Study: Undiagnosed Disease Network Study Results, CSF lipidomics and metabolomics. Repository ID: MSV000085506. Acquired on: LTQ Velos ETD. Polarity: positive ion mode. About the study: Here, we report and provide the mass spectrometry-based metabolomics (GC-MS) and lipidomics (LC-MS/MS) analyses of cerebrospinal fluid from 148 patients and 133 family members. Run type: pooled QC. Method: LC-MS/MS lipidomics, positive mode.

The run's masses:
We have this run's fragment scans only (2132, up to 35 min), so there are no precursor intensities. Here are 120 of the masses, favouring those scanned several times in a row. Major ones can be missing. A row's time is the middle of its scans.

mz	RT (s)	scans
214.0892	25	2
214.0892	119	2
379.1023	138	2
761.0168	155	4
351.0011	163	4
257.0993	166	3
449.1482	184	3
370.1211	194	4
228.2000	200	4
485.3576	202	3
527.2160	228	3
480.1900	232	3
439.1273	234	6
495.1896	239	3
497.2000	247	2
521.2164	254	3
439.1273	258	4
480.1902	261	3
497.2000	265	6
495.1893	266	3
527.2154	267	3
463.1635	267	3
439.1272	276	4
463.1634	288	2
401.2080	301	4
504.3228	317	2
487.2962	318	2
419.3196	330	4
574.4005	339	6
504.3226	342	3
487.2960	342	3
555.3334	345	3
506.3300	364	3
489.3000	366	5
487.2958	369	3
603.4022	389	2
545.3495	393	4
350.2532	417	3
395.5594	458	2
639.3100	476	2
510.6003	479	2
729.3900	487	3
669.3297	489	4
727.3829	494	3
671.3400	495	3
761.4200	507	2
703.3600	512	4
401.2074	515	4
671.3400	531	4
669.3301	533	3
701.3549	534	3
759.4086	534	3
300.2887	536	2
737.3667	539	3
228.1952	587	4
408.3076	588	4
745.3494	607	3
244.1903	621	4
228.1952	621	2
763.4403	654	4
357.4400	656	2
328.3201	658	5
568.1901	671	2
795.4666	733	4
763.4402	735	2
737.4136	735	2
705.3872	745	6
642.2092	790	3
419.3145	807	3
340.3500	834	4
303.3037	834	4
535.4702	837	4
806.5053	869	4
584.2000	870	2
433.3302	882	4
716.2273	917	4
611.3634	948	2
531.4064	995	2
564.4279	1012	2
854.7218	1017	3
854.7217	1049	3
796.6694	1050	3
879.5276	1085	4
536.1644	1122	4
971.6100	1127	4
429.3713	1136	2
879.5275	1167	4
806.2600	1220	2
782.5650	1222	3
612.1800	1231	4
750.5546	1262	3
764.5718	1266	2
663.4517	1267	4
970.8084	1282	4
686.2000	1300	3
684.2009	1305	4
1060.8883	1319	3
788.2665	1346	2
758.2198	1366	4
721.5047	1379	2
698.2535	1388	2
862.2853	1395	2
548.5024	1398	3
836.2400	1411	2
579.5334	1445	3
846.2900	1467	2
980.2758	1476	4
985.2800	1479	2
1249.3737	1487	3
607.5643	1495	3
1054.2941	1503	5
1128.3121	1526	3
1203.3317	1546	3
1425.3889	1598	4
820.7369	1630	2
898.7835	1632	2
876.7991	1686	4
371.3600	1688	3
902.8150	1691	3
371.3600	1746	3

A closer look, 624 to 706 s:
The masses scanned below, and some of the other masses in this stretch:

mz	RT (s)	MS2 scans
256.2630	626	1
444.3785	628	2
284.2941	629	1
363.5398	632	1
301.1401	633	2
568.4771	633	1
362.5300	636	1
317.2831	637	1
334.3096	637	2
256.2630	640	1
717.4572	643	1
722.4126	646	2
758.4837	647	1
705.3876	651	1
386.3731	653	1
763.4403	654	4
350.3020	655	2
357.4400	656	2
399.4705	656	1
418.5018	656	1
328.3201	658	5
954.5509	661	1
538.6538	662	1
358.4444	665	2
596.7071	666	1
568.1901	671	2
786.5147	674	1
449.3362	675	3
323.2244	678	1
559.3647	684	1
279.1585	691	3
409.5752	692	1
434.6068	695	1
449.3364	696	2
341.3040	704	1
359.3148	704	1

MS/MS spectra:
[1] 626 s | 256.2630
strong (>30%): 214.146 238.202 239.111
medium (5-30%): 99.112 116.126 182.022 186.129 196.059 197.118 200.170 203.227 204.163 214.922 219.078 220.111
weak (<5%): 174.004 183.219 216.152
Ion formula probably C16H34NO+. This scan alone may not settle the call.

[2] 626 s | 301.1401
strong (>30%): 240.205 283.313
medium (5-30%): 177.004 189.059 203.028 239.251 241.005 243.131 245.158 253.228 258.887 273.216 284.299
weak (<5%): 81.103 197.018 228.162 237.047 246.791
Ion formula C16H22NaO4+; adduct and structure open. This ion alone may not settle the call.

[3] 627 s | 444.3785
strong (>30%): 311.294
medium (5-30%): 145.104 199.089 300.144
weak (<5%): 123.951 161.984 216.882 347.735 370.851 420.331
Reads as siloxane background ion. This scan alone may not settle the call. Estimated probability 0.93.

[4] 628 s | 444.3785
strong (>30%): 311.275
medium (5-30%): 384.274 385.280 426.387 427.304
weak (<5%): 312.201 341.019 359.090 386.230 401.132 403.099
Reads as siloxane background ion. This scan alone may not settle the call. Estimated probability 0.93.

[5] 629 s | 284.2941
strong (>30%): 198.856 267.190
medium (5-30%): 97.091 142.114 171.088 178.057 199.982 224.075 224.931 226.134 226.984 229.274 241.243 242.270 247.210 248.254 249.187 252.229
Ion formula probably C18H38NO+.

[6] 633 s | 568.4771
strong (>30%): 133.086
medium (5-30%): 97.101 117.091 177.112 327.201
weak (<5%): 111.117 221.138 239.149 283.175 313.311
Tentatively CCCCCCCCCCCCCCCCOCCOCCOCCOCCOCCOCCOCCO or a related isomer (C30H62O8, [M+NH4]+). Estimated probability 0.64.
Fragment ions:
97.101 C7H13+
111.117 C8H15+
117.091 C6H13O2+
327.201 C14H31O8+

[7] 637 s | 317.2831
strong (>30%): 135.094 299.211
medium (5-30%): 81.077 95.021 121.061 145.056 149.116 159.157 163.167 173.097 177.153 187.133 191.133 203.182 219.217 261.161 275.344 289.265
Ion formula probably C22H37O+. This scan alone may not settle the call. Some main peaks are unassigned, so the spectrum may be mixed.

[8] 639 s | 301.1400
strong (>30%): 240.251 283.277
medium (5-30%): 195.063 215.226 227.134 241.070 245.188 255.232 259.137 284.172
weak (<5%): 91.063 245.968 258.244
Ion formula C16H22NaO4+; adduct and structure open. This ion alone may not settle the call.

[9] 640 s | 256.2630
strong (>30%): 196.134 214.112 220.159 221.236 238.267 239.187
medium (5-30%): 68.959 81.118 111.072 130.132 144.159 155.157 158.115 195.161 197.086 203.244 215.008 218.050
Ion formula probably C16H34NO+.

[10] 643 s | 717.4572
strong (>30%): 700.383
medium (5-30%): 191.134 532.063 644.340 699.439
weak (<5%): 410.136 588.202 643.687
Ion formula probably C42H61N4O6+. This scan alone may not settle the call. Some main peaks are unassigned, so the spectrum may be mixed.

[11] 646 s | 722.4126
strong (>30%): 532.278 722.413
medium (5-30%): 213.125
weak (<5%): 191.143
Tentatively Antioxidant TH-1790, Cc1cc(C(C)(C)C)c(O)c(C)c1Cn1c(=O)n(Cc2c(C)cc(C(C)(C)C)c(O)c2C)c(=O)n(Cc2c(C)cc(C(C)(C)C)c(O)c2C)c1=O (C42H57N3O6, [M+Na]+). Estimated probability 0.57. Likely class: Benzene and substituted derivatives.
Chance of each structure for C42H57N3O6 [M+Na]+:
Antioxidant TH-1790, Cc1cc(C(C)(C)C)c(O)c(C)c1Cn1c(=O)n(Cc2c(C)cc(C(C)(C)C)c(O)c2C)c(=O)n(Cc2c(C)cc(C(C)(C)C)c(O)c2C)c1=O, p=0.57
CCc1cc(Cn2c(=O)n(Cc3cc(CC)c(O)c(C(C)(C)C)c3)c(=O)n(Cc3cc(CC)c(O)c(C(C)(C)C)c3)c2=O)cc(C(C)(C)C)c1O, p=0.04
CC(C)c1cc(Cn2c(=O)n(Cc3cc(C(C)C)c(O)c(C(C)C)c3)c(=O)n(Cc3cc(C(C)C)c(O)c(C(C)C)c3)c2=O)cc(C(C)C)c1O, p=0.04
not listed, p=0.35
Fragment ions:
191.143 C13H19O+
213.125 C13H18NaO+
532.278 C29H39N3NaO5+
722.413 precursor

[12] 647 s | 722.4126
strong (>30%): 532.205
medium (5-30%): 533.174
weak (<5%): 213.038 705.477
Ion formula probably C42H57N3NaO6+. This scan alone may not settle the call.

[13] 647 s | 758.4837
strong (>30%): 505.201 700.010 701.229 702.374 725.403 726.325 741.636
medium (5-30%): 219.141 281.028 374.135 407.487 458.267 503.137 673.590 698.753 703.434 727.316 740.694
Ion formula probably C44H64N5O6+. This ion alone may not settle the call. Some main peaks are unassigned, so the spectrum may be mixed.

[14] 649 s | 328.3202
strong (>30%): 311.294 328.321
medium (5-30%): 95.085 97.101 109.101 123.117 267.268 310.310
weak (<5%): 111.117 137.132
Likely NAE 18:0, CCCCCCCCCCCCCCCCCC(=O)NCCO or a close isomer (C20H41NO2, [M+H]+). Estimated probability 0.70.
Fragment ions:
95.085 C7H11+
97.101 C7H13+
109.101 C8H13+
111.117 C8H15+
123.117 C9H15+
267.268 C18H35O+ (C2H7NO lost)
310.310 C20H40NO+ (H2O lost)
311.294 C20H39O2+ (NH3 lost)
328.321 precursor

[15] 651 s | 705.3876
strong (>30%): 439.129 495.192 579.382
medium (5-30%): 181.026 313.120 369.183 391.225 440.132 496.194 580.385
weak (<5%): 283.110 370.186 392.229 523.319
Ion formula probably C42H54N2NaO6+. This ion alone may not settle the call. Estimated probability 0.56.
Fragment ions:
181.026 C10H6NaO2+
283.110 C19H16NaO+
313.120 C20H18NaO2+
369.183 C24H26NaO2+
391.225 C24H32NaO3+
439.129 C26H19N2O5+
495.192 C30H27N2O5+

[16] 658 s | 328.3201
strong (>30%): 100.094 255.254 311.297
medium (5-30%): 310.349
Ion formula C20H42NO2+; adduct and structure open. This scan alone may not settle the call.

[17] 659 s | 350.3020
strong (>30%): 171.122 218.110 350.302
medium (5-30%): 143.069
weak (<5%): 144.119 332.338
Appears at about the same time as scan 14, and together they fit one molecule, C20H41NO2, as [M+H]+ there and [M+Na]+ here. So this ion is probably C20H41NNaO2+.

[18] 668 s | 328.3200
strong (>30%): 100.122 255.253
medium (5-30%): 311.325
Ion formula C20H42NO2+; adduct and structure open.

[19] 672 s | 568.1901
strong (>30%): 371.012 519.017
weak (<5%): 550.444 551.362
Reads as siloxane background ion. This scan alone may not settle the call. Estimated probability 0.93.

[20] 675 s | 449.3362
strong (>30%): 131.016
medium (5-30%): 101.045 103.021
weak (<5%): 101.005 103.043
Ion formula probably C26H45N2O4+. This scan alone may not settle the call. Some main peaks are unassigned, so the spectrum may be mixed.

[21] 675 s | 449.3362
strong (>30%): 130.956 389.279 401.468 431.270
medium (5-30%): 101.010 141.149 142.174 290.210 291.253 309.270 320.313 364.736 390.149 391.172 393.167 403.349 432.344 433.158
Ion formula probably C26H45N2O4+. This scan alone may not settle the call. Some main peaks are unassigned, so the spectrum may be mixed.

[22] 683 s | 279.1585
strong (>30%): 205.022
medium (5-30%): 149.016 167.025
Ion formula probably C16H23O4+. Some main peaks are unassigned, so the spectrum may be mixed.

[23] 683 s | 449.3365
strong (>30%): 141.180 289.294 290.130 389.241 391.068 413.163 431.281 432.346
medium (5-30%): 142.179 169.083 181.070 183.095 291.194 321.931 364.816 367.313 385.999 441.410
Ion formula probably C26H45N2O4+. This scan alone may not settle the call. Some main peaks are unassigned, so the spectrum may be mixed.

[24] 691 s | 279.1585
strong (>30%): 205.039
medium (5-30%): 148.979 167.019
Ion formula probably C16H23O4+. Some main peaks are unassigned, so the spectrum may be mixed.

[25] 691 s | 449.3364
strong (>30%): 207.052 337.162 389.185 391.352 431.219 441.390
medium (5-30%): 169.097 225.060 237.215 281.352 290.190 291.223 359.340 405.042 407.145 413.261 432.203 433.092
Ion formula probably C26H45N2O4+. This scan alone may not settle the call. Some main peaks are unassigned, so the spectrum may be mixed.

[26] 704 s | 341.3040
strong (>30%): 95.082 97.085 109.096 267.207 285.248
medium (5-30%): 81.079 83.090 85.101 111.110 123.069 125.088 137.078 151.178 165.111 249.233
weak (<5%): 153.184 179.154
Ion formula C21H41O3+; adduct and structure open. This scan alone may not settle the call. Some main peaks are unassigned, so the spectrum may be mixed.

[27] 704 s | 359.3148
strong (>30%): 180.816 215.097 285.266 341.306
Likely formula C21H42O4 ([M+H]+, ion C21H43O4+).

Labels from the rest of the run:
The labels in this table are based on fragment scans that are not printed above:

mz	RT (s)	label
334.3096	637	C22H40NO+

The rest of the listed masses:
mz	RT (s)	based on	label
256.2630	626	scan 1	tentatively C16H34NO+
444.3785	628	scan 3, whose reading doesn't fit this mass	no label
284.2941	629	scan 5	tentatively C18H38NO+
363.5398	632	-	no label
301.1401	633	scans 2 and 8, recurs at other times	probably C16H22NaO4+ (perhaps background, or a peak's tail)
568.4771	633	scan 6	tentatively CCCCCCCCCCCCCCCCOCCOCCOCCOCCOCCOCCOCCO or an isomer, C30H62O8 [M+NH4]+, usually a lab contaminant
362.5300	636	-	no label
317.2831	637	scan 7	tentatively C22H37O+ (the spectrum may be mixed)
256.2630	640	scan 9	tentatively C16H34NO+
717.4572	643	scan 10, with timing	probably [M+NH4]+ of the molecule that gives 722.4126 (tentatively Antioxidant TH-1790), usually a lab contaminant
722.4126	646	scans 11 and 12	tentatively Antioxidant TH-1790, C42H57N3O6 [M+Na]+, usually a lab contaminant
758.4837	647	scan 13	tentatively C44H64N5O6+ (the spectrum may be mixed)
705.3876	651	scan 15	tentatively C42H54N2NaO6+
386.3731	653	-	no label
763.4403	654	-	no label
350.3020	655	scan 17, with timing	probably [M+Na]+ of the molecule that gives 328.3201 (likely NAE 18:0 or an isomer)
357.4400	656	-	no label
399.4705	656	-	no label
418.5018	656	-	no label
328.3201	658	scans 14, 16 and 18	likely NAE 18:0 or an isomer, C20H41NO2 [M+H]+
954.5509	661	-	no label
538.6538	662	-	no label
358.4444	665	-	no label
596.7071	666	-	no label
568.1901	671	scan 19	probably a siloxane background ion
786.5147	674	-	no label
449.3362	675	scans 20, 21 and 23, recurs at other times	tentatively C26H45N2O4+ (the spectrum may be mixed) (perhaps background, or a peak's tail)
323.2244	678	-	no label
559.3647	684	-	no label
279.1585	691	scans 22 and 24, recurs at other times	tentatively C16H23O4+ (the spectrum may be mixed) (perhaps background, or a peak's tail)
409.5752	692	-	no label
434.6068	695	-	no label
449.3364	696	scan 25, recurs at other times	tentatively C26H45N2O4+ (the spectrum may be mixed) (perhaps background, or a peak's tail)
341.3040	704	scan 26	probably C21H41O3+ (the spectrum may be mixed)
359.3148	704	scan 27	probably C21H42O4 [M+H]+

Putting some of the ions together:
- At 646 s, 2 masses probably come from one molecule, tentatively Antioxidant TH-1790 (C42H57N3O6), usually a lab contaminant: 722.4126 [M+Na]+ and 717.4572 [M+NH4]+.
- At 658 s, 2 masses probably come from one molecule, likely NAE 18:0 or an isomer (C20H41NO2): 328.3201 [M+H]+ and 350.3020 [M+Na]+.